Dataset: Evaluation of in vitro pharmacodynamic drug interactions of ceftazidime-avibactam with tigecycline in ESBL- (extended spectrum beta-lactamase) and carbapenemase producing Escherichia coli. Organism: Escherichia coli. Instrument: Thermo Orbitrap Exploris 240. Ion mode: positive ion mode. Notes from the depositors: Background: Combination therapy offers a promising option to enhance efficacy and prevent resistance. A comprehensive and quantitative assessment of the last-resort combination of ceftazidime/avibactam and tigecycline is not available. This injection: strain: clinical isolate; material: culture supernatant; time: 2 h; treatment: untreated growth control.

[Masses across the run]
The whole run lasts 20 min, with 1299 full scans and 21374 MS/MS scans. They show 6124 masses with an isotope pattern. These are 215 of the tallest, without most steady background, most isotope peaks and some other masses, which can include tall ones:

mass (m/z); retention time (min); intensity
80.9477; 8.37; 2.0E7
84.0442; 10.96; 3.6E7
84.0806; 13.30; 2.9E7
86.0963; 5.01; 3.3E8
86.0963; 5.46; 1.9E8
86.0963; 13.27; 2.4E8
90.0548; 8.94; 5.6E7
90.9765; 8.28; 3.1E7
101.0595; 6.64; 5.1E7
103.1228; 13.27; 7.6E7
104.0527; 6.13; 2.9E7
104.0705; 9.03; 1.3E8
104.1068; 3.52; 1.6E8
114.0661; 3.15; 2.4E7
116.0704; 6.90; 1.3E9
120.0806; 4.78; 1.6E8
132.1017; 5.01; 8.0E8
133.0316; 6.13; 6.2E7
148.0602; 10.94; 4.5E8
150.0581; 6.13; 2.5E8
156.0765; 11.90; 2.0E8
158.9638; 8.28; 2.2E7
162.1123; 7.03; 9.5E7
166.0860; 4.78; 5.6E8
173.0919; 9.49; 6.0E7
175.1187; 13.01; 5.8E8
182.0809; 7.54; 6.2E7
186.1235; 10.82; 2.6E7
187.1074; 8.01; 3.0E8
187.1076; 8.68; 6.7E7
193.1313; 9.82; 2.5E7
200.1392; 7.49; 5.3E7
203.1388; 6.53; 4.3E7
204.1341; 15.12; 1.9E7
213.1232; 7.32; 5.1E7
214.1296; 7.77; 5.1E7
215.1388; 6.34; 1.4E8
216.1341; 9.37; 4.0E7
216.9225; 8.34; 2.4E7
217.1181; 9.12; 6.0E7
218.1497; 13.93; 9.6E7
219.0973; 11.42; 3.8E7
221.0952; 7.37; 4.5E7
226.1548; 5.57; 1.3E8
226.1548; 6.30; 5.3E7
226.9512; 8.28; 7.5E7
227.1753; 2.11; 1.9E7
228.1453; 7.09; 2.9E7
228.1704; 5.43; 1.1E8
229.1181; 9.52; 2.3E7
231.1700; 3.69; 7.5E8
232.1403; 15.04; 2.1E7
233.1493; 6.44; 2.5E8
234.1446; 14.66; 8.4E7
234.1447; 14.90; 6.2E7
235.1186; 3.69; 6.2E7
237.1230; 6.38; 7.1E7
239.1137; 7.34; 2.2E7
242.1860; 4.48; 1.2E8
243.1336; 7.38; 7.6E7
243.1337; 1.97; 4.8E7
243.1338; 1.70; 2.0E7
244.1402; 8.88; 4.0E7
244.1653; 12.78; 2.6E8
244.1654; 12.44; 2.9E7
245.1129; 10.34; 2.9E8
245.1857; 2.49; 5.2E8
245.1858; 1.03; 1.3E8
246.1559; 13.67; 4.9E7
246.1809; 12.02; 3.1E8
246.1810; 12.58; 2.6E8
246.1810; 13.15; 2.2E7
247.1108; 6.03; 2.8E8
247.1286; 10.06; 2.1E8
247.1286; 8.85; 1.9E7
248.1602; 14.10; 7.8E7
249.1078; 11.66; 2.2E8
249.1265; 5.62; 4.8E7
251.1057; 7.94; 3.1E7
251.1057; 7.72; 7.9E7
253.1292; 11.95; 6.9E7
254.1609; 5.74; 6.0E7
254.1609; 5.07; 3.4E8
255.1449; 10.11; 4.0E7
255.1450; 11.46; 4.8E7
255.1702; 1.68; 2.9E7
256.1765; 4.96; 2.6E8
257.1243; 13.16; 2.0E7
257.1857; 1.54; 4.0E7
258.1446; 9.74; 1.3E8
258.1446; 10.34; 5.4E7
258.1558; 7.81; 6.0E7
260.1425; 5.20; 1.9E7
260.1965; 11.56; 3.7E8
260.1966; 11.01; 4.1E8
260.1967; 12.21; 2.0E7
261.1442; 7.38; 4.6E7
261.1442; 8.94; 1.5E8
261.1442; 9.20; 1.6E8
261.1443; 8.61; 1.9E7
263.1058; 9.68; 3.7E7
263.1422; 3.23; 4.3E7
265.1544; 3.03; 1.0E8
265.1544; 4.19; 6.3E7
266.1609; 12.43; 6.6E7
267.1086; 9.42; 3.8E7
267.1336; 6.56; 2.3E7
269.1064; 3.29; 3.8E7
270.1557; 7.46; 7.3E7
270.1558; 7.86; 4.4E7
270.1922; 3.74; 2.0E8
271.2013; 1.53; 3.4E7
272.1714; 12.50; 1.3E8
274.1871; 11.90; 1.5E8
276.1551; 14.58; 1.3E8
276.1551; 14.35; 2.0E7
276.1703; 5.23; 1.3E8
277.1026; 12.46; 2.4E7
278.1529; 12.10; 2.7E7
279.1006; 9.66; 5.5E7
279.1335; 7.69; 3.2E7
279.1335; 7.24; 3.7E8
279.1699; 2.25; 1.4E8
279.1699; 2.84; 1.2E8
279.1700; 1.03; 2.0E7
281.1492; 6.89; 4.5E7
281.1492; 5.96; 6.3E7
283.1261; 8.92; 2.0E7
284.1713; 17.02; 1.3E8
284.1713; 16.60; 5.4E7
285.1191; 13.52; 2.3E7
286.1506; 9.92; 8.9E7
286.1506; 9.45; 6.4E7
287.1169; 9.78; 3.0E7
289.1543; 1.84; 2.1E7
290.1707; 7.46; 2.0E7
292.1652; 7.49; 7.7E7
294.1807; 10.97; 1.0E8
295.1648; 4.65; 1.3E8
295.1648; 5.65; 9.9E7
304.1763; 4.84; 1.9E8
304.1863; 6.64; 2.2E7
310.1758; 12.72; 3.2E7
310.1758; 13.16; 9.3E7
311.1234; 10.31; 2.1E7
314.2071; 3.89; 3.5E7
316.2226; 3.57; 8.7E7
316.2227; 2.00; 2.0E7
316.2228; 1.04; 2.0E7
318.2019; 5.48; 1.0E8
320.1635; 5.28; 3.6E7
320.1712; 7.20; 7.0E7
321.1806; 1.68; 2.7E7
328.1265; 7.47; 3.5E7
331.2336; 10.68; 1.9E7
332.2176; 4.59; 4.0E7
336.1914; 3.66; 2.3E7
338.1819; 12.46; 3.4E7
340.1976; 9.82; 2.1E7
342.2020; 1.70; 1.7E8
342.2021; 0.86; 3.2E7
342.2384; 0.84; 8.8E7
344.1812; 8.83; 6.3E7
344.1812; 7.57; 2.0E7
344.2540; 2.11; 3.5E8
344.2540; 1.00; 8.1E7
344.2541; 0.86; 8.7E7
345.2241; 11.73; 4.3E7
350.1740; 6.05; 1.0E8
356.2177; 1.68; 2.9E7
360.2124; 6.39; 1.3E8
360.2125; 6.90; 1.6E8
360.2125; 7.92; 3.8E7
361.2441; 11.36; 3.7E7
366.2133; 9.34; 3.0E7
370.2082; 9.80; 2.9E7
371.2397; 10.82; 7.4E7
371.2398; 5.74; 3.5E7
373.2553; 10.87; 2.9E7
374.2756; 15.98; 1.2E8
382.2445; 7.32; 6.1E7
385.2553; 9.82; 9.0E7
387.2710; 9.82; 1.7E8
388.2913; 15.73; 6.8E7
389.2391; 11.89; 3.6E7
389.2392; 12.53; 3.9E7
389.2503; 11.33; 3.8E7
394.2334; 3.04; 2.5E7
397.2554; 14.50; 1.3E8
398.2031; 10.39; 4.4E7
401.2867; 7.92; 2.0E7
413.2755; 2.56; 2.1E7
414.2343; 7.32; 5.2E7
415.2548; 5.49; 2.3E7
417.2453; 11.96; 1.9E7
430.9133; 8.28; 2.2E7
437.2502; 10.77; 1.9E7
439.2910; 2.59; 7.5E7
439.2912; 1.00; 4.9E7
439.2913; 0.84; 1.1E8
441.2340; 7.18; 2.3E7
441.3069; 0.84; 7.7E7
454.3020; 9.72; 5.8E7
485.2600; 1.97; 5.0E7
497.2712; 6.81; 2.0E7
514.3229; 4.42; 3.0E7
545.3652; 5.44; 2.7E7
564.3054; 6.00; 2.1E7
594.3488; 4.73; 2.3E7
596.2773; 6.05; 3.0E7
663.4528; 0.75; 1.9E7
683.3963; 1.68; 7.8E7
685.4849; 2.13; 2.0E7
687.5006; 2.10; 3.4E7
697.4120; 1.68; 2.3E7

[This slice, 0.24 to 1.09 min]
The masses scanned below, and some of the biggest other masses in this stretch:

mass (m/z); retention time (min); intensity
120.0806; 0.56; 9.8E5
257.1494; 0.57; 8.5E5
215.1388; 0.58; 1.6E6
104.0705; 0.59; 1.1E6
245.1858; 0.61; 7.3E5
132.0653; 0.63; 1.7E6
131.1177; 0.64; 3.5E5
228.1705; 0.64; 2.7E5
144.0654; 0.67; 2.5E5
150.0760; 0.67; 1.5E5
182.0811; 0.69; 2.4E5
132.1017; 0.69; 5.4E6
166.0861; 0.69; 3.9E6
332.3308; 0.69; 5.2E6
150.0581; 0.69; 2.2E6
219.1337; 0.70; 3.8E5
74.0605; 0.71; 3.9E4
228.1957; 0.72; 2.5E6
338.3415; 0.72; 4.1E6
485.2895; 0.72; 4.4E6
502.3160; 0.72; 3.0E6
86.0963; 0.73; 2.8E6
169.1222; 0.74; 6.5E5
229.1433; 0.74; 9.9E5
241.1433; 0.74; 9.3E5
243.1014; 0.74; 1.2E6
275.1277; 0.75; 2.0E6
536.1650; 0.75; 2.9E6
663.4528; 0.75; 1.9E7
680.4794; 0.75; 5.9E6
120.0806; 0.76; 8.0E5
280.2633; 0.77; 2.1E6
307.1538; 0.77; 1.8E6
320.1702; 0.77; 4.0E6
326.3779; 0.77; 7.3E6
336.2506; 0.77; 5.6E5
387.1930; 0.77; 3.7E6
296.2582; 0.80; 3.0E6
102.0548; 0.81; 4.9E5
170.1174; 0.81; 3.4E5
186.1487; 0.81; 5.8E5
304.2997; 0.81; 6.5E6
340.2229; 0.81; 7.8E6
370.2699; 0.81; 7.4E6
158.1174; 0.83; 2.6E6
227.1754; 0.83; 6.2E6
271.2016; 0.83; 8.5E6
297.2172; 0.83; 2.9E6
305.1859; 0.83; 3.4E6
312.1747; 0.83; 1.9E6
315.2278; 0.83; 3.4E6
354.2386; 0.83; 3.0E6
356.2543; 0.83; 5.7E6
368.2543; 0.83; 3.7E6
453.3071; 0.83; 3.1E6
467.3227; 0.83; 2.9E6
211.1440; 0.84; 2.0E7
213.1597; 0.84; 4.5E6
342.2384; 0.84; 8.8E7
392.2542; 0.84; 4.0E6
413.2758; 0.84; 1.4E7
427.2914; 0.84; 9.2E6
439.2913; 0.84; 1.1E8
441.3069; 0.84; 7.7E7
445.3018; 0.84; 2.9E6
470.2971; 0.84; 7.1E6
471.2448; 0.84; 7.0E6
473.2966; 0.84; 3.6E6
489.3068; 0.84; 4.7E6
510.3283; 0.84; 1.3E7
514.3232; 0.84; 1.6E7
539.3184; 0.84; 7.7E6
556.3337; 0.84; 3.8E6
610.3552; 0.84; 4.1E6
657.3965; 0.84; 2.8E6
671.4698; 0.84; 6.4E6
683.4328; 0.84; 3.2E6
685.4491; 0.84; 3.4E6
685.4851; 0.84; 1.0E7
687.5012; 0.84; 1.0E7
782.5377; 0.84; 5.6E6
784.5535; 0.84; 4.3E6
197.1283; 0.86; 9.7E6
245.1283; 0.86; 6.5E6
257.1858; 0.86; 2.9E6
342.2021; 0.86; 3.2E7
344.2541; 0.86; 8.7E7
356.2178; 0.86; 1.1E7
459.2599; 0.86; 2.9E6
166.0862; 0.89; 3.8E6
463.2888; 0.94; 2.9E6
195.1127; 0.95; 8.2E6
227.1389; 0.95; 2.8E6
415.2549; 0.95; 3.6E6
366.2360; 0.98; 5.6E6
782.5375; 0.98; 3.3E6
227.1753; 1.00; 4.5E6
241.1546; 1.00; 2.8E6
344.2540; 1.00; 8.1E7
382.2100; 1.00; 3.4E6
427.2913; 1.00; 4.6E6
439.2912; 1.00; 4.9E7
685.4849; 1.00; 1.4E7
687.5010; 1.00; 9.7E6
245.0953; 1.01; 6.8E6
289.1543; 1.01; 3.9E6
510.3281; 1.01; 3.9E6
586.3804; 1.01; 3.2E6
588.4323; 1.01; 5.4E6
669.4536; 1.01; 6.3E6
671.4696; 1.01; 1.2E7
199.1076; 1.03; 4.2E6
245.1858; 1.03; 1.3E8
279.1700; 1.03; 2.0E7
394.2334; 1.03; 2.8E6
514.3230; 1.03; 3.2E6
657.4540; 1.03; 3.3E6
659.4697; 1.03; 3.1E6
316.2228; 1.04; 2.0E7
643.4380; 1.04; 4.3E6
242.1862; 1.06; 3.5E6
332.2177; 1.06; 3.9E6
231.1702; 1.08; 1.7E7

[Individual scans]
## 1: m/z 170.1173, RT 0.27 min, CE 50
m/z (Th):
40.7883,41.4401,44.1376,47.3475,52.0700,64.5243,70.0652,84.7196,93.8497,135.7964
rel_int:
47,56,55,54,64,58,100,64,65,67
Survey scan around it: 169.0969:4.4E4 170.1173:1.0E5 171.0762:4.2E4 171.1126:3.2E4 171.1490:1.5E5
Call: Likely formula C9H15NO2 ([M+H]+, ion C9H16NO2+). Much of the strong signal is not assigned to this ion.

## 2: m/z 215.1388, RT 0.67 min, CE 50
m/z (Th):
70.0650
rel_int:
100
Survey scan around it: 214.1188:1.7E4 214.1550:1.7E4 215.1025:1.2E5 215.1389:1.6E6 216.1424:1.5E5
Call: [M+H]+ of C10H18N2O3; probably H-Pro-Val-OH, CC(C)C(NC(=O)C1CCCN1)C(=O)O or a near isomer. Likely class: Carboxylic acids and derivatives.
Annotated peaks: 70.0650: C4H8N+

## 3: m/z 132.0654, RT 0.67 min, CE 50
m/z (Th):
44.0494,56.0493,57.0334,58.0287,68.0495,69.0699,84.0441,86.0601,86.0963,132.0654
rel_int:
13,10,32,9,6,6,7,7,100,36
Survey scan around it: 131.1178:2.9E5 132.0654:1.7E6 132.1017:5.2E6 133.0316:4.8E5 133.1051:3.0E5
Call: Ion formula C5H10NO3+; adduct and structure open. Much of the strong signal is not assigned to this ion. The spectrum may be mixed.

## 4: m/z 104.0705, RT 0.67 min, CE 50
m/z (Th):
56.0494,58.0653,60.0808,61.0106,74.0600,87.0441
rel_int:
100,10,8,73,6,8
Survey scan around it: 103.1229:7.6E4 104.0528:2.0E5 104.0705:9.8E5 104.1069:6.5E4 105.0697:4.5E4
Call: Likely formula C4H9NO2 ([M+H]+, ion C4H10NO2+).
Annotated peaks: 56.0494: C3H6N+ (CH4O2 lost); 58.0653: C3H8N+ (CH2O2 lost); 60.0808: C3H10N+ (CO2 lost); 74.0600: C3H8NO+ (CH2O lost); 87.0441: C4H7O2+ (NH3 lost)
Possible structures for C4H9NO2 [M+H]+ (probability): 0.11 (3-aminooxetan-3-yl)methanol, NC1(CO)COC1; 0.89 something else

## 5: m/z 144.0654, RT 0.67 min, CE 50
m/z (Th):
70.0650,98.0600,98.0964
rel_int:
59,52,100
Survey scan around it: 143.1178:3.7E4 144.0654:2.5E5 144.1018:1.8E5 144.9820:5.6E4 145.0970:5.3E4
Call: Ion formula C6H10NO3+; adduct and structure open. Likely class: Carboxylic acids and derivatives.
Annotated peaks: 70.0650: C4H8N+ (C2H2O3 lost); 98.0600: C5H8NO+ (CH2O2 lost)
Possible structures (probability): 0.10 O=C1CCCC(C(=O)O)N1 as [M+H]+; 0.03 2-Amino-3-methylpentanedioic acid, CC(CC(=O)O)C(N)C(=O)O as [M+H-H2O]+; 0.87 something else

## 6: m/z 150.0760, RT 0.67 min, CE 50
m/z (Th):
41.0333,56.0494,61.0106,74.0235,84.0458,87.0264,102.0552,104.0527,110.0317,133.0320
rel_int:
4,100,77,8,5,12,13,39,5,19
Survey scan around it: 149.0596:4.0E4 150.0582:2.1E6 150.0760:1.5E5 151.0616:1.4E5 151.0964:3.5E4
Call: Likely formula C5H11NO4 ([M+H]+, ion C5H12NO4+). Much of the strong signal is not assigned to this ion. The spectrum may be mixed.

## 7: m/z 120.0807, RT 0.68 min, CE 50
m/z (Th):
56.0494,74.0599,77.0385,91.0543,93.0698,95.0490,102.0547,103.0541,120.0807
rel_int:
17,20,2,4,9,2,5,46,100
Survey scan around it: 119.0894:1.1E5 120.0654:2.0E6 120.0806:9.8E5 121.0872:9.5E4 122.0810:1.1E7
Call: Ion formula C8H10N+; adduct and structure open. Possibly formed in the source.
Annotated peaks: 56.0494: C3H6N+ (C5H4 lost); 77.0385: C6H5+ (C2H5N lost); 91.0543: C7H7+ (CH3N lost); 93.0698: C7H9+ (HCN lost); 103.0541: C8H7+ (NH3 lost); 120.0807: precursor

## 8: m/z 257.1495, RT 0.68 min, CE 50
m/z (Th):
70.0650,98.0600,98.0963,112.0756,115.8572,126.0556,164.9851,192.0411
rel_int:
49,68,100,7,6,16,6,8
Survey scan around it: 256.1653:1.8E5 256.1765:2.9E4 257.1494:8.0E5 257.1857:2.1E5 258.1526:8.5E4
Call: Likely formula C12H20N2O4 ([M+H]+, ion C12H21N2O4+). Likely class: Carboxylic acids and derivatives.
Annotated peaks: 70.0650: C4H8N+; 98.0600: C5H8NO+; 98.0963: C6H12N+; 112.0756: C6H10NO+; 126.0556: C6H8NO2+
Possible structures for C12H20N2O4 [M+H]+ (probability): 0.10 CCC(C)C(NC(=O)CN1CCCC1=O)C(=O)O; 0.06 CC(C)CC(NC(=O)C1CCCN1C=O)C(=O)O (in silico); 0.05 CCC(C)C(NC(=O)C1CCCN1C=O)C(=O)O (in silico); 0.03 CC(C)CC(NC(=O)CN1CCCC1=O)C(=O)O; 0.76 something else

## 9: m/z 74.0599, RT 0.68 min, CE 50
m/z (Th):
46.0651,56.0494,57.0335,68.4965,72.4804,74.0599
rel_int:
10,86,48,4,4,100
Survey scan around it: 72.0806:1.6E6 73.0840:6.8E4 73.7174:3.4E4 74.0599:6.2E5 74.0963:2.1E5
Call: Likely formula C3H7NO ([M+H]+, ion C3H8NO+).
Annotated peaks: 46.0651: C2H8N+ (CO lost); 56.0494: C3H6N+ (H2O lost); 57.0335: C3H5O+ (NH3 lost); 74.0599: precursor
Possible structures for C3H7NO [M+H]+ (probability): 0.39 Aminoacetone, CC(=O)CN; 0.09 Propanamide, CCC(N)=O; 0.03 2-aminoprop-2-en-1-ol, C=C(N)CO; 0.49 something else

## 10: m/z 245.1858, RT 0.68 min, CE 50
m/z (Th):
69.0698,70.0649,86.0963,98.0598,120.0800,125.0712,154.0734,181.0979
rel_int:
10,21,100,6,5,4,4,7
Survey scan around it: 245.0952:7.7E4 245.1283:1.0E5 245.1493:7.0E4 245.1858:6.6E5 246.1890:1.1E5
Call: [M+H]+ of C12H24N2O3; a weak lead is H-Leu-Ile-OH, CCC(C)C(NC(=O)C(N)CC(C)C)C(=O)O or something close to it. Likely class: Carboxylic acids and derivatives.
Annotated peaks: 69.0698: C5H9+; 70.0649: C4H8N+; 86.0963: C5H12N+; 98.0598: C5H8NO+; 120.0800: C8H10N+; 125.0712: C6H9N2O+

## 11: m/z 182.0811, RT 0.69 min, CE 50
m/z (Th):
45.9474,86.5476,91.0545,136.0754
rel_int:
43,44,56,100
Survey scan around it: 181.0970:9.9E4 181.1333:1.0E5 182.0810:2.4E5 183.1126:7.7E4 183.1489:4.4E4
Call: Likely formula C9H11NO3 ([M+H]+, ion C9H12NO3+).
Annotated peaks: 91.0545: C7H7+ (C2H5NO3 lost); 136.0754: C8H10NO+ (CH2O2 lost)

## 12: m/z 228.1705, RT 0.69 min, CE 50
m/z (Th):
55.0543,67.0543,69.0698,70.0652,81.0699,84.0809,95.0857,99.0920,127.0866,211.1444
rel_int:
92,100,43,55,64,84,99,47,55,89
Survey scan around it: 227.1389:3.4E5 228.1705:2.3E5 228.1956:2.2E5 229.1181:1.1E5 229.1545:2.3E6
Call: Best ion formula, uncertain: C11H22N3O2+. The spectrum may be mixed.
Annotated peaks: 55.0543: C4H7+; 67.0543: C5H7+; 69.0698: C5H9+; 70.0652: C4H8N+; 81.0699: C6H9+; 84.0809: C5H10N+; 95.0857: C7H11+; 99.0920: C5H11N2+; 127.0866: C6H11N2O+; 211.1444: C11H19N2O2+ (NH3 lost)

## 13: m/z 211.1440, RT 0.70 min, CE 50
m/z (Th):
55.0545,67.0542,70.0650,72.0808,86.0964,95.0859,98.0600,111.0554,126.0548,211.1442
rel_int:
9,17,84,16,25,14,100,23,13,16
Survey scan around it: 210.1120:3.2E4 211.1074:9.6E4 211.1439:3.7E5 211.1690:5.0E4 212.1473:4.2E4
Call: Ion formula C11H19N2O2+; adduct and structure open. Likely class: Carboxylic acids and derivatives.
Annotated peaks: 55.0545: C4H7+; 67.0542: C5H7+; 70.0650: C4H8N+; 72.0808: C4H10N+; 86.0964: C5H12N+; 95.0859: C7H11+; 98.0600: C5H8NO+; 111.0554: C5H7N2O+; 126.0548: C6H8NO2+ (C5H11N lost); 211.1442: precursor

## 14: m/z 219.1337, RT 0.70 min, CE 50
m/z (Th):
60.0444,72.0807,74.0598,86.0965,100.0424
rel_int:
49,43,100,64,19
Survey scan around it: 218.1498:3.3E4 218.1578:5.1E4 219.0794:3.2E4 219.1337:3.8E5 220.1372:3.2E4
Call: Ion formula C9H19N2O4+; adduct and structure open. Likely class: Carboxylic acids and derivatives.
Annotated peaks: 60.0444: C2H6NO+; 72.0807: C4H10N+; 74.0598: C3H8NO+; 86.0965: C5H12N+

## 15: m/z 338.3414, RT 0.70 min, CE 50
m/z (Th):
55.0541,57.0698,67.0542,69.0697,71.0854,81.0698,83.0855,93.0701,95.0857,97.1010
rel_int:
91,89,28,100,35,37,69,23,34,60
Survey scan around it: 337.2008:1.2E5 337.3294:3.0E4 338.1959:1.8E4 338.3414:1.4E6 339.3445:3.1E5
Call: C22H43NO, seen as [M+H]+: FA 22:1 amide. Compound class: fatty acid amide.
Annotated peaks: 55.0541: C4H7+; 57.0698: C4H9+; 67.0542: C5H7+; 69.0697: C5H9+; 71.0854: C5H11+; 81.0698: C6H9+; 83.0855: C6H11+; 93.0701: C7H9+; 95.0857: C7H11+; 97.1010: C7H13+

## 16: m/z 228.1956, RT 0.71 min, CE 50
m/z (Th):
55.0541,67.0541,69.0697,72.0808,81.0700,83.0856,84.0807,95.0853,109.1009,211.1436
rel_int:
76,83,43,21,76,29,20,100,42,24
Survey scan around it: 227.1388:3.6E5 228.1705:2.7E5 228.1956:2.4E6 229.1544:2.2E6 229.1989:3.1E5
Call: Likely formula C13H25NO2 ([M+H]+, ion C13H26NO2+).
Annotated peaks: 55.0541: C4H7+; 67.0541: C5H7+; 69.0697: C5H9+; 72.0808: C4H10N+; 81.0700: C6H9+; 83.0856: C6H11+; 84.0807: C5H10N+; 95.0853: C7H11+; 109.1009: C8H13+
Possible structures for C13H25NO2 [M+H]+ (probability): 0.29 13-aminotridec-8-enoic acid, NCCCCC=CCCCCCCC(=O)O; 0.04 2-aminotridec-12-enoic acid, C=CCCCCCCCCCC(N)C(=O)O; 0.03 12-oxotridecanamide, CC(=O)CCCCCCCCCCC(N)=O; 0.64 something else

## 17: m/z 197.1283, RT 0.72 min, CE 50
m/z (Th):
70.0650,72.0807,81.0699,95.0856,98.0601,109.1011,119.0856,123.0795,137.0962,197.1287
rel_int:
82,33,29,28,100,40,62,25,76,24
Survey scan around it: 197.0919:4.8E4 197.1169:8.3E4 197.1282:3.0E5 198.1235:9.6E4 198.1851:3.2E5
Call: Ion formula C10H17N2O2+; adduct and structure open.
Annotated peaks: 70.0650: C4H8N+; 72.0807: C4H10N+; 81.0699: C6H9+; 95.0856: C7H11+; 98.0601: C5H8NO+ (C5H9NO lost); 109.1011: C8H13+ (C2H4N2O2 lost); 119.0856: C9H11+ (CH6N2O2 lost); 123.0795: C8H11O+ (C2H6N2O lost); 137.0962: C9H13O+ (CH4N2O lost); 197.1287: precursor

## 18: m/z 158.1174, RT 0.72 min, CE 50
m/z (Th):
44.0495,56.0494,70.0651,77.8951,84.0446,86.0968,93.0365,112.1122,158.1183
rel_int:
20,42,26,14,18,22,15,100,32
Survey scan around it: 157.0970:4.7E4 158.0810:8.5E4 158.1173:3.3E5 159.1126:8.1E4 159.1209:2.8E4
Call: Likely formula C8H15NO2 ([M+H]+, ion C8H16NO2+). Likely class: Carboxylic acids and derivatives.
Annotated peaks: 44.0495: C2H6N+; 56.0494: C3H6N+; 70.0651: C4H8N+ (C4H8O2 lost); 84.0446: C4H6NO+ (C4H10O lost); 86.0968: C5H12N+ (C3H4O2 lost); 112.1122: C7H14N+ (CH2O2 lost); 158.1183: precursor
Possible structures for C8H15NO2 [M+H]+ (probability): 0.15 2-(ethenylamino)-4-methylpentanoic acid, C=CNC(CC(C)C)C(=O)O; 0.09 2-methyl-4-(2-methylpropyl)-1,3-oxazolidin-5-one, CC(C)CC1NC(C)OC1=O; 0.06 2-(pentylideneamino)propanoic acid, CCCCC=NC(C)C(=O)O; 0.05 C=CNC(C(=O)O)C(C)CC (in silico); 0.65 something else

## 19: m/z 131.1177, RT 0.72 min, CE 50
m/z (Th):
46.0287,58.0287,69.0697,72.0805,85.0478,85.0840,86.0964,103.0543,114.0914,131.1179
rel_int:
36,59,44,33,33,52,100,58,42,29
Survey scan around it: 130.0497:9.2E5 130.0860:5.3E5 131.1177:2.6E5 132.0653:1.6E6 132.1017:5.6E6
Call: Likely formula C6H14N2O ([M+H]+, ion C6H15N2O+). Likely class: Carboxylic acids and derivatives.
Annotated peaks: 46.0287: CH4NO+ (C5H11N lost); 58.0287: C2H4NO+ (C4H11N lost); 69.0697: C5H9+ (CH6N2O lost); 72.0805: C4H10N+ (C2H5NO lost); 86.0964: C5H12N+ (CH3NO lost); 114.0914: C6H12NO+ (NH3 lost); 131.1179: precursor
Possible structures for C6H14N2O [M+H]+ (probability): 0.45 N-(5-aminopentyl)formamide, NCCCCCNC=O; 0.55 something else

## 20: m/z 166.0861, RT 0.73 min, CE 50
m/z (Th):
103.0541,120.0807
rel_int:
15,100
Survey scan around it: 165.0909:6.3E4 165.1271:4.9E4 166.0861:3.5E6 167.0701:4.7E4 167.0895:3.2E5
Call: Phenylalanine, C9H11NO2, [M+H]+, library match (level 2). SMILES NC(Cc1ccccc1)C(=O)O. (Organic acids and derivatives > Carboxylic acids and derivatives).
Annotated peaks: 103.0541: C8H7+ (CH5NO2 lost); 120.0807: C8H10N+ (CH2O2 lost)

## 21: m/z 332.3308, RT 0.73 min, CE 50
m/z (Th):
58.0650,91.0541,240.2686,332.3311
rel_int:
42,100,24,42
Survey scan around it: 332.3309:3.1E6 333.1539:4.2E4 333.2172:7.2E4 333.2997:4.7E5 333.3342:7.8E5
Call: Benzyl-dimethyl-tetradecylammonium, CCCCCCCCCCCCCC[N+](C)(C)Cc1ccccc1 or a close isomer (C23H42N, [M]+). Likely class: Benzene and substituted derivatives.
Annotated peaks: 58.0650: C3H8N+; 91.0541: C7H7+; 240.2686: C16H34N+ (C7H8 lost); 332.3311: precursor

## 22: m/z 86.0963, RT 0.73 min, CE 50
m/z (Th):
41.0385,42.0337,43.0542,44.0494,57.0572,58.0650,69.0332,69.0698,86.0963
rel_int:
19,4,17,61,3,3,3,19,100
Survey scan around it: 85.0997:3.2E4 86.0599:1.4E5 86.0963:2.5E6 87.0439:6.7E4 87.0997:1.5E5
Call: Ion formula C5H12N+; adduct and structure open. Possibly formed in the source.
Annotated peaks: 41.0385: C3H5+ (C2H7N lost); 42.0337: C2H4N+ (C3H8 lost); 43.0542: C3H7+ (C2H5N lost); 44.0494: C2H6N+ (C3H6 lost); 58.0650: C3H8N+ (C2H4 lost); 69.0698: C5H9+ (NH3 lost); 86.0963: precursor

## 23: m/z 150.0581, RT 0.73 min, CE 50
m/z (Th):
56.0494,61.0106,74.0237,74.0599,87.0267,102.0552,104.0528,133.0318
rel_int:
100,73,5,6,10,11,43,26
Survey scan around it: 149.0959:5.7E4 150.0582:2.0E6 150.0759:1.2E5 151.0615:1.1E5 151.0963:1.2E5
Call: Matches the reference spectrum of Methionine. Formula C5H11NO2S, ion [M+H]+, structure CSCCC(N)C(=O)O. Class: Organic acids and derivatives > Carboxylic acids and derivatives.
Annotated peaks: 56.0494: C3H6N+ (C2H6O2S lost); 61.0106: C2H5S+ (C3H7NO2 lost); 74.0237: C2H4NO2+ (C3H8S lost); 74.0599: C3H8NO+ (C2H4OS lost); 87.0267: C4H7S+ (CH5NO2 lost); 102.0552: C4H8NO2+ (CH4S lost); 104.0528: C4H10NS+ (CH2O2 lost); 133.0318: C5H9O2S+ (NH3 lost)

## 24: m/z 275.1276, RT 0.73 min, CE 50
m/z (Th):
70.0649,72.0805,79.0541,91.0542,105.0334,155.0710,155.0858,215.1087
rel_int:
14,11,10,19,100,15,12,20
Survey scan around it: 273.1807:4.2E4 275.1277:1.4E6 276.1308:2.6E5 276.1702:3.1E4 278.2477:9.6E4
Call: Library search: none. No formula scored well. Low-mass fragments fit 155.0858 C12H11+, 91.0542 C7H7+, 79.0541 C6H7+, 72.0805 C4H10N+, 70.0649 C4H8N+. Commonly read as 91.0542 (benzyl or tropylium), though other structures fit.

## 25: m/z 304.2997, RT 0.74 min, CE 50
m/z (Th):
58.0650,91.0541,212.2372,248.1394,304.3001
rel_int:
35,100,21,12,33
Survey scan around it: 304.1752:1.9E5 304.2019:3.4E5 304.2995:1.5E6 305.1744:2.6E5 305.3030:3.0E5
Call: Ion formula C21H38N+; adduct and structure open. Likely class: Benzene and substituted derivatives.
Annotated peaks: 58.0650: C3H8N+; 91.0541: C7H7+; 212.2372: C14H30N+ (C7H8 lost); 304.3001: precursor

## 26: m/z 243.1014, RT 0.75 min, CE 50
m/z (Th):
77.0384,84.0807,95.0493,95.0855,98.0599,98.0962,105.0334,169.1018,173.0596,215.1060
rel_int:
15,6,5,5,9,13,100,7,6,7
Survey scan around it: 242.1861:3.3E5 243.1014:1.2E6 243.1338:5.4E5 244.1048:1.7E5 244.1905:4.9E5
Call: Ion formula C15H15O3+; adduct and structure open.
Annotated peaks: 77.0384: C6H5+; 95.0493: C6H7O+; 95.0855: C7H11+; 105.0334: C7H5O+; 169.1018: C13H13+ (C2H2O3 lost); 173.0596: C11H9O2+ (C4H6O lost); 215.1060: C14H15O2+ (CO lost)

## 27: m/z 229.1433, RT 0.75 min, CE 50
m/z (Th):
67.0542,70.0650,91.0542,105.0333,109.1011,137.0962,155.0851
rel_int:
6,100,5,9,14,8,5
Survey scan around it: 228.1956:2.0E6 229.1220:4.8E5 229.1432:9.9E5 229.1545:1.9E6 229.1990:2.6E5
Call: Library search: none. No formula scored well. Low-mass fragments fit 137.0962 C9H13O+, 109.1011 C8H13+, 70.0650 C4H8N+, 67.0542 C5H7+. Commonly read as 70.0650 (proline immonium), though other structures fit. The spectrum may be mixed.

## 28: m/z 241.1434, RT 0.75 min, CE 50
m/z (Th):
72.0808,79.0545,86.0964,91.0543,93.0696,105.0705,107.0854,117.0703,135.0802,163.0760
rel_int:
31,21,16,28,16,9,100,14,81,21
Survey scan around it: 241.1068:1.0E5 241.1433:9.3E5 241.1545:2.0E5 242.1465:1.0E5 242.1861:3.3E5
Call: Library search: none. No formula scored well. Low-mass fragments fit 135.0802 C9H11O+, 107.0854 C8H11+, 93.0696 C7H9+, 91.0543 C7H7+, 86.0964 C5H12N+, 79.0545 C6H7+, 72.0808 C4H10N+. Commonly read as 91.0543 (benzyl or tropylium), 86.0964 (leucine or isoleucine immonium), though other structures fit.

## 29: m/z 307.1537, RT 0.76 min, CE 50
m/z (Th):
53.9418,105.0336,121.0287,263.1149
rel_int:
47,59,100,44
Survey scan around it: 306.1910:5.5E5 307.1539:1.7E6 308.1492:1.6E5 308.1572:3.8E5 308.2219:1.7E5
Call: Ion formula C17H23O5+; adduct and structure open. Likely class: Benzene and substituted derivatives.
Annotated peaks: 105.0336: C7H5O+; 121.0287: C7H5O2+
Possible structures for C17H22O5 [M+H]+ (probability): 0.15 4-[6-(2-methylprop-2-enoyloxy)hexoxy]benzoic acid, C=C(C)C(=O)OCCCCCCOc1ccc(C(=O)O)cc1; 0.85 something else

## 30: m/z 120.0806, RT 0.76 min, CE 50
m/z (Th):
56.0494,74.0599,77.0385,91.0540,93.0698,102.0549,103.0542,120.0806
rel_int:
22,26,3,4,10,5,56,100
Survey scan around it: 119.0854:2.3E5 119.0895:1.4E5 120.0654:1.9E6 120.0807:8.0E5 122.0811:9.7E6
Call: Ion formula C8H10N+; adduct and structure open. Possibly formed in the source.
Annotated peaks: 56.0494: C3H6N+ (C5H4 lost); 77.0385: C6H5+ (C2H5N lost); 91.0540: C7H7+ (CH3N lost); 93.0698: C7H9+ (HCN lost); 103.0542: C8H7+ (NH3 lost); 120.0806: precursor

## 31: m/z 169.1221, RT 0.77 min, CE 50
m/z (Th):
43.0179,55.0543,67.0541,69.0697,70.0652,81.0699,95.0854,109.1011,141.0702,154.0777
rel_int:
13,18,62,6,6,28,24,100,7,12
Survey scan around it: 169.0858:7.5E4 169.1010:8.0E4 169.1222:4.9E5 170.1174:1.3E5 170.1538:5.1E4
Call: Ion formula C10H17O2+; adduct and structure open.
Annotated peaks: 43.0179: C2H3O+; 55.0543: C4H7+; 67.0541: C5H7+; 69.0697: C5H9+; 81.0699: C6H9+ (C4H8O2 lost); 95.0854: C7H11+ (C3H6O2 lost); 109.1011: C8H13+ (C2H4O2 lost)

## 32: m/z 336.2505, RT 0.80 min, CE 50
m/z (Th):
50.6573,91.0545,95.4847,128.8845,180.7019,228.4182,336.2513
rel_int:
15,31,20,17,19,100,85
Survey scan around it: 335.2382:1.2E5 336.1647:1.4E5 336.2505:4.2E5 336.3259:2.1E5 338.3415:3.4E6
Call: Ion formula C18H35NNaO3+; adduct and structure open. This ion alone may not settle the call. Much of the strong signal is not assigned to this ion. The spectrum may be mixed.

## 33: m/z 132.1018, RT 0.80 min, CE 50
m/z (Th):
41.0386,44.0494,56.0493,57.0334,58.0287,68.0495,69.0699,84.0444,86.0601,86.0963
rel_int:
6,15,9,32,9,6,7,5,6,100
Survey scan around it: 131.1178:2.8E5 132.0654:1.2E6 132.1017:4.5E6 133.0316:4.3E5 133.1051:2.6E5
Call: Ion formula C6H14NO2+; adduct and structure open. Likely class: Carboxylic acids and derivatives.
Annotated peaks: 41.0386: C3H5+ (C3H9NO2 lost); 44.0494: C2H6N+ (C4H8O2 lost); 56.0493: C3H6N+ (C3H8O2 lost); 57.0334: C3H5O+ (C3H9NO lost); 58.0287: C2H4NO+ (C4H10O lost); 68.0495: C4H6N+; 69.0699: C5H9+ (CH5NO2 lost); 84.0444: C4H6NO+; 86.0601: C4H8NO+ (C2H6O lost); 86.0963: C5H12N+ (CH2O2 lost)

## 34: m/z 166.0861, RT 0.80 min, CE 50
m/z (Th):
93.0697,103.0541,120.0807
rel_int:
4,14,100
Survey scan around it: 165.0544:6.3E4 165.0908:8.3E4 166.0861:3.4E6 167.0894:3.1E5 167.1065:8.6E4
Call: Level 2: Phenylalanine | C9H11NO2 | [M+H]+ | OC(=O)C(N)Cc1ccccc1. Belongs to Carboxylic acids and derivatives.
Annotated peaks: 93.0697: C7H9+ (C2H3NO2 lost); 103.0541: C8H7+ (CH5NO2 lost); 120.0807: C8H10N+ (CH2O2 lost)

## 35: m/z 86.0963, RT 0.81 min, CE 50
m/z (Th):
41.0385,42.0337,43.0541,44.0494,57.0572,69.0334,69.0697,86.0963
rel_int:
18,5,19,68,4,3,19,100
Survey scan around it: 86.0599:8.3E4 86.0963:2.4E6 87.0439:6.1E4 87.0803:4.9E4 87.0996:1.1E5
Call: Ion formula C5H12N+; adduct and structure open. Possibly formed in the source.
Annotated peaks: 41.0385: C3H5+ (C2H7N lost); 42.0337: C2H4N+ (C3H8 lost); 43.0541: C3H7+ (C2H5N lost); 44.0494: C2H6N+ (C3H6 lost); 69.0697: C5H9+ (NH3 lost); 86.0963: precursor

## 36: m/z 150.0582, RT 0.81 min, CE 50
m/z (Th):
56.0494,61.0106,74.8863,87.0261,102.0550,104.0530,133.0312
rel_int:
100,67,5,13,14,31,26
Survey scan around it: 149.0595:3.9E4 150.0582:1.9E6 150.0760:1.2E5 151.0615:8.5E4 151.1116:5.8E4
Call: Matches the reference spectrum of Methionine. Formula C5H11NO2S, ion [M+H]+, structure C(=O)(O)C(N)CCSC. (Organic acids and derivatives > Carboxylic acids and derivatives).
Annotated peaks: 56.0494: C3H6N+ (C2H6O2S lost); 61.0106: C2H5S+ (C3H7NO2 lost); 87.0261: C4H7S+ (CH5NO2 lost); 102.0550: C4H8NO2+ (CH4S lost); 104.0530: C4H10NS+ (CH2O2 lost); 133.0312: C5H9O2S+ (NH3 lost)

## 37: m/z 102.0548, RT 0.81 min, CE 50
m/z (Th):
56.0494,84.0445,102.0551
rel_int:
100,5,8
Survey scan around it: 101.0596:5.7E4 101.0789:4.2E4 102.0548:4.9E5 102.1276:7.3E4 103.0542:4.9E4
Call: Ion formula C4H8NO2+; adduct and structure open. Likely class: Carboxylic acids and derivatives. Possibly formed in the source.
Annotated peaks: 56.0494: C3H6N+ (CH2O2 lost); 84.0445: C4H6NO+ (H2O lost); 102.0551: precursor

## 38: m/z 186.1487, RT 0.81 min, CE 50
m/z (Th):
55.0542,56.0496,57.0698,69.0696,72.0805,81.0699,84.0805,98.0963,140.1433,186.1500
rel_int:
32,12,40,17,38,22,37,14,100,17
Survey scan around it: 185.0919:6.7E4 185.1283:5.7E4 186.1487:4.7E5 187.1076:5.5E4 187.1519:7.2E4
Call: Ion formula C10H20NO2+; adduct and structure open. Likely class: Carboxylic acids and derivatives.
Annotated peaks: 55.0542: C4H7+; 56.0496: C3H6N+; 57.0698: C4H9+; 69.0696: C5H9+; 72.0805: C4H10N+; 81.0699: C6H9+; 84.0805: C5H10N+; 98.0963: C6H12N+ (C4H8O2 lost); 140.1433: C9H18N+ (CH2O2 lost); 186.1500: precursor

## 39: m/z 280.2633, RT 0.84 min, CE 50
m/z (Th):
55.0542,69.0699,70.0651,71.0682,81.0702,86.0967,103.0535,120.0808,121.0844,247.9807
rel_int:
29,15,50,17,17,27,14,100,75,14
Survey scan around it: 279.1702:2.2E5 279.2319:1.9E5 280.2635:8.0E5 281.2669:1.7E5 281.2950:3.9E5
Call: Ion formula C18H34NO+; adduct and structure open.
Annotated peaks: 55.0542: C4H7+; 69.0699: C5H9+; 70.0651: C4H8N+; 81.0702: C6H9+; 86.0967: C5H12N+; 103.0535: C8H7+; 120.0808: C8H10N+

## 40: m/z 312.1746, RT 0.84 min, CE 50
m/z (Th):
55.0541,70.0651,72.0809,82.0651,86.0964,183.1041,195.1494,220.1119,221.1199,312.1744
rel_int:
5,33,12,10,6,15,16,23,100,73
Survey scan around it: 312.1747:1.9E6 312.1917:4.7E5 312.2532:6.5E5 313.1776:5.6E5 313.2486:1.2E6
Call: Formula only (level 4): ion C23H22N+; adduct uncertain.
Annotated peaks: 55.0541: C4H7+; 70.0651: C4H8N+; 72.0809: C4H10N+; 82.0651: C5H8N+; 86.0964: C5H12N+; 183.1041: C13H13N+•; 220.1119: C16H14N+ (C7H8 lost); 221.1199: C16H15N+•; 312.1744: precursor

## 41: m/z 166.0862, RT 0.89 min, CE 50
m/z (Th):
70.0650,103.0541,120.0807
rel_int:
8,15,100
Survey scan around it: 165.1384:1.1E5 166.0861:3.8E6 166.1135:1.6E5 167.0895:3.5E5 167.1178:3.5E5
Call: C9H11NO2, seen as [M+H]+. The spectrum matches Phenylalanine, c1ccccc1CC(N)C(=O)O (MSI level 2). (Carboxylic acids and derivatives).
Annotated peaks: 103.0541: C8H7+ (CH5NO2 lost); 120.0807: C8H10N+ (CH2O2 lost)

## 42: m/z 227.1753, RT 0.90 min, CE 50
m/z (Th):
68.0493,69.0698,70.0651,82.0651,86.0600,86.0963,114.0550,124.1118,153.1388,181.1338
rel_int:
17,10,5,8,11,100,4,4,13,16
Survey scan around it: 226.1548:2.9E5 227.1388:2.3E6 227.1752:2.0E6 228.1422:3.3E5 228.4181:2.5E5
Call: Ion formula C12H23N2O2+; adduct and structure open. Likely class: Carboxylic acids and derivatives.
Annotated peaks: 68.0493: C4H6N+; 69.0698: C5H9+; 70.0651: C4H8N+; 82.0651: C5H8N+; 86.0600: C4H8NO+; 86.0963: C5H12N+; 114.0550: C5H8NO2+; 124.1118: C8H14N+; 153.1388: C9H17N2+ (C3H6O2 lost); 181.1338: C10H17N2O+ (C2H6O lost)

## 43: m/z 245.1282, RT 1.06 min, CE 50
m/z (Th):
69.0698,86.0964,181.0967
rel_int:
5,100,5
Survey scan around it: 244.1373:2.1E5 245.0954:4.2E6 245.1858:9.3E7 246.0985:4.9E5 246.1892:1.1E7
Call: [M+H]+ of C14H16N2O2; a weak lead is cyclo(L-Phe-D-Pro), O=C1NC(Cc2ccccc2)C(=O)N2CCCC12 or something close to it. The spectrum may be mixed.
Annotated peaks: 69.0698: C5H9+; 86.0964: C5H12N+; 181.0967: C9H13N2O2+ (C5H4 lost)
Possible structures for C14H16N2O2 [M+H]+ (probability): 0.44 cyclo(L-Phe-D-Pro), O=C1NC(Cc2ccccc2)C(=O)N2CCCC12; 0.56 something else

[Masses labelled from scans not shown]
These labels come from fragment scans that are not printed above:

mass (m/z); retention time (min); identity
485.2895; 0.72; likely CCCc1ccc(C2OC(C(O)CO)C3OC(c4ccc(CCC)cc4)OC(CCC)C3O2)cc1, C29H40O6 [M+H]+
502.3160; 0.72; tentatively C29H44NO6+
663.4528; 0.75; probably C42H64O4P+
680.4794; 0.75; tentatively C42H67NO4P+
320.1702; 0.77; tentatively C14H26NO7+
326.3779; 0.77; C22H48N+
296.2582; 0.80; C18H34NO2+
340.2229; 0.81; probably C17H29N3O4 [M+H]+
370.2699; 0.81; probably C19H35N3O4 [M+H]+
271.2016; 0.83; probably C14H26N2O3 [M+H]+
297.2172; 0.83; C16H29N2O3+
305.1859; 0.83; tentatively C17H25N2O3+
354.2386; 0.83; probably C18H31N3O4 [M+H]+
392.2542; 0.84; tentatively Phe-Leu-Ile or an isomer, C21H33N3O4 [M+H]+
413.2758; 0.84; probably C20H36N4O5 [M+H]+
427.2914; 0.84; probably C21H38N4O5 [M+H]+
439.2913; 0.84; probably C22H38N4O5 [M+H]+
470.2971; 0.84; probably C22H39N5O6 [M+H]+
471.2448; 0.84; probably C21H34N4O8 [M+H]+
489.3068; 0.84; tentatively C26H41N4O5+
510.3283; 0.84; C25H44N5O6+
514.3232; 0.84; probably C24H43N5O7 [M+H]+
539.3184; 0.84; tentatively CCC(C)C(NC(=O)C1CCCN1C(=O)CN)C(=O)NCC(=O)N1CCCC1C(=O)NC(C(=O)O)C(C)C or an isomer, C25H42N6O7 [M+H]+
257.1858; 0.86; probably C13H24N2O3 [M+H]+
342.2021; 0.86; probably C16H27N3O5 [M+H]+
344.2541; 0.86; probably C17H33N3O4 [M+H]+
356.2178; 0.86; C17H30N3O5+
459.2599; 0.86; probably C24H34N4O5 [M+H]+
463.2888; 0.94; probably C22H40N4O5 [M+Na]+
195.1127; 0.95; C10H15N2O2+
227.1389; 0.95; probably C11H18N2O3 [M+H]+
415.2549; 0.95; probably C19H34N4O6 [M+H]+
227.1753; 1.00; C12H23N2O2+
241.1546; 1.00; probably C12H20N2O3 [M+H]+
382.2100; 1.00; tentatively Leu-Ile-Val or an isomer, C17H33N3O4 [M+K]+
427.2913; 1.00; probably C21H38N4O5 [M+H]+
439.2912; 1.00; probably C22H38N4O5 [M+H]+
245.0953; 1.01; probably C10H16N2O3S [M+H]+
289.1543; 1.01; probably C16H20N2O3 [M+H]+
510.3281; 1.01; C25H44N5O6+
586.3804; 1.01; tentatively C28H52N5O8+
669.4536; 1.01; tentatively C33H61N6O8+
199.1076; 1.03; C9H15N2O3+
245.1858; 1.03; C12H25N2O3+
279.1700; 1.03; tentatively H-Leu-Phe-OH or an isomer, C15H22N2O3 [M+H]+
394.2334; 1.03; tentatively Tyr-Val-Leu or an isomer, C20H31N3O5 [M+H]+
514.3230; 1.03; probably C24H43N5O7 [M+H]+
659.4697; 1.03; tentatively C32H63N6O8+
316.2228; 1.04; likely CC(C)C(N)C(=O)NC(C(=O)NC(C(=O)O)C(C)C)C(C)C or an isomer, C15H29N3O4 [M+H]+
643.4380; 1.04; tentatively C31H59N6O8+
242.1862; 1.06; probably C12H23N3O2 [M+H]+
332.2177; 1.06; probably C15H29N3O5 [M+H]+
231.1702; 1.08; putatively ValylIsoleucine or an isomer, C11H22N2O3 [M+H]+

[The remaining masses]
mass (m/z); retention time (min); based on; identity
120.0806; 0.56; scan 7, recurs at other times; C8H10N+ (perhaps background, or a peak's tail)
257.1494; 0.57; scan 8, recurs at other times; probably C12H20N2O4 [M+H]+ (perhaps background, or a peak's tail)
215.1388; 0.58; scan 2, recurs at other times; likely H-Pro-Val-OH or an isomer, C10H18N2O3 [M+H]+ (perhaps background, or a peak's tail)
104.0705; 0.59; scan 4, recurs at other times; probably C4H9NO2 [M+H]+ (perhaps background, or a peak's tail)
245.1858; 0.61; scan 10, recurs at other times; tentatively H-Leu-Ile-OH or an isomer, C12H24N2O3 [M+H]+ (perhaps background, or a peak's tail)
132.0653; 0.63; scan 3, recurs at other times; probably C5H10NO3+ (the spectrum may be mixed) (perhaps background, or a peak's tail)
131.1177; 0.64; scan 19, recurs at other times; probably C6H14N2O [M+H]+ (perhaps background, or a peak's tail)
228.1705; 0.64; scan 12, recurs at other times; tentatively C11H22N3O2+ (the spectrum may be mixed) (perhaps background, or a peak's tail)
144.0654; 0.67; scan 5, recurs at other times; C6H10NO3+ (perhaps background, or a peak's tail)
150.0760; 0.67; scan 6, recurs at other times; probably C5H11NO4 [M+H]+ (the spectrum may be mixed) (perhaps background, or a peak's tail)
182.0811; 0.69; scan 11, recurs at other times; probably C9H11NO3 [M+H]+ (perhaps background, or a peak's tail)
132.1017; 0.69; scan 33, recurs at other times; C6H14NO2+ (perhaps background, or a peak's tail)
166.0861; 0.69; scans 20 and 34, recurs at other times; putatively Phenylalanine, C9H11NO2 [M+H]+ (perhaps background, or a peak's tail)
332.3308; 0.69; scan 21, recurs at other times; Benzyl-dimethyl-tetradecylammonium or an isomer, C23H42N [M]+, usually a lab contaminant (perhaps background, or a peak's tail)
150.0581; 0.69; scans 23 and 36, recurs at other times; putatively Methionine, C5H11NO2S [M+H]+ (perhaps background, or a peak's tail)
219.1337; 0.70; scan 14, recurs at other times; C9H19N2O4+ (perhaps background, or a peak's tail)
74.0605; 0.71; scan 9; probably C3H7NO [M+H]+
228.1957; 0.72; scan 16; probably C13H25NO2 [M+H]+
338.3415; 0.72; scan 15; putatively FA 22:1 amide, C22H43NO [M+H]+, usually a lab contaminant
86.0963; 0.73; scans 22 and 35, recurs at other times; C5H12N+ (perhaps background, or a peak's tail)
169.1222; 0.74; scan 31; C10H17O2+
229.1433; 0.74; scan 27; unknown
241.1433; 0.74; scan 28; unknown
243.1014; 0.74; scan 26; C15H15O3+
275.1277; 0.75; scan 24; unknown
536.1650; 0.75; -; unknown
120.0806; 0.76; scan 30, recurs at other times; C8H10N+ (perhaps background, or a peak's tail)
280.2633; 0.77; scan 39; C18H34NO+
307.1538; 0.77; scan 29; C17H23O5+
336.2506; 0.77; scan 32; probably C18H35NNaO3+ (the spectrum may be mixed)
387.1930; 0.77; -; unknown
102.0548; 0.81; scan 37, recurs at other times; C4H8NO2+ (perhaps background, or a peak's tail)
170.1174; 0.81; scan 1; probably C9H15NO2 [M+H]+ (the spectrum may be mixed)
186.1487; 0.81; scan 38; C10H20NO2+
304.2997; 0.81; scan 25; C21H38N+
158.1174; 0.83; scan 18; probably C8H15NO2 [M+H]+
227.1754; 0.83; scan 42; C12H23N2O2+
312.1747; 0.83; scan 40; C23H22N+
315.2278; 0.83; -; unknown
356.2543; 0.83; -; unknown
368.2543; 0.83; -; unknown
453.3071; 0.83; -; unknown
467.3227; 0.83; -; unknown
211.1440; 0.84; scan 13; C11H19N2O2+
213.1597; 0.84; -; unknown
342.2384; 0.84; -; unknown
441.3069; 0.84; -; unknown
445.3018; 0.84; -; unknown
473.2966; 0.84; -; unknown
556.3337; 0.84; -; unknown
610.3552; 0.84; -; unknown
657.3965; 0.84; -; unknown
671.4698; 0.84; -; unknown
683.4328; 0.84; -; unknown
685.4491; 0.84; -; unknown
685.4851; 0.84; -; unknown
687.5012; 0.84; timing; probably [2M+H]+ of the molecule that gives 344.2541 (C17H33N3O4)
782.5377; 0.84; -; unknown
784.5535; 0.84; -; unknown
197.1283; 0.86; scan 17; C10H17N2O2+
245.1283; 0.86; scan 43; tentatively cyclo(L-Phe-D-Pro) or an isomer, C14H16N2O2 [M+H]+ (the spectrum may be mixed)
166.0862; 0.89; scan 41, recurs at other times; putatively Phenylalanine, C9H11NO2 [M+H]+ (perhaps background, or a peak's tail)
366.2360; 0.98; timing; probably [M+Na]+ of the molecule that gives 382.2100 (tentatively Leu-Ile-Val or an isomer)
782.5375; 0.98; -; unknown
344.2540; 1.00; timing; probably [M+H]+ of the molecule that gives 382.2100 (tentatively Leu-Ile-Val or an isomer)
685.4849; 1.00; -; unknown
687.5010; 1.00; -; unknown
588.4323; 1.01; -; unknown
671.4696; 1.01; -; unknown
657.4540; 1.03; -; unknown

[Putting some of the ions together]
- At 0.86 min, 2 masses probably come from one molecule, C17H33N3O4: 344.2541 [M+H]+ and 687.5012 [2M+H]+.
- At 1.00 min, 3 masses probably come from one molecule, tentatively Leu-Ile-Val or an isomer (C17H33N3O4): 382.2100 [M+K]+, 344.2540 [M+H]+ and 366.2360 [M+Na]+.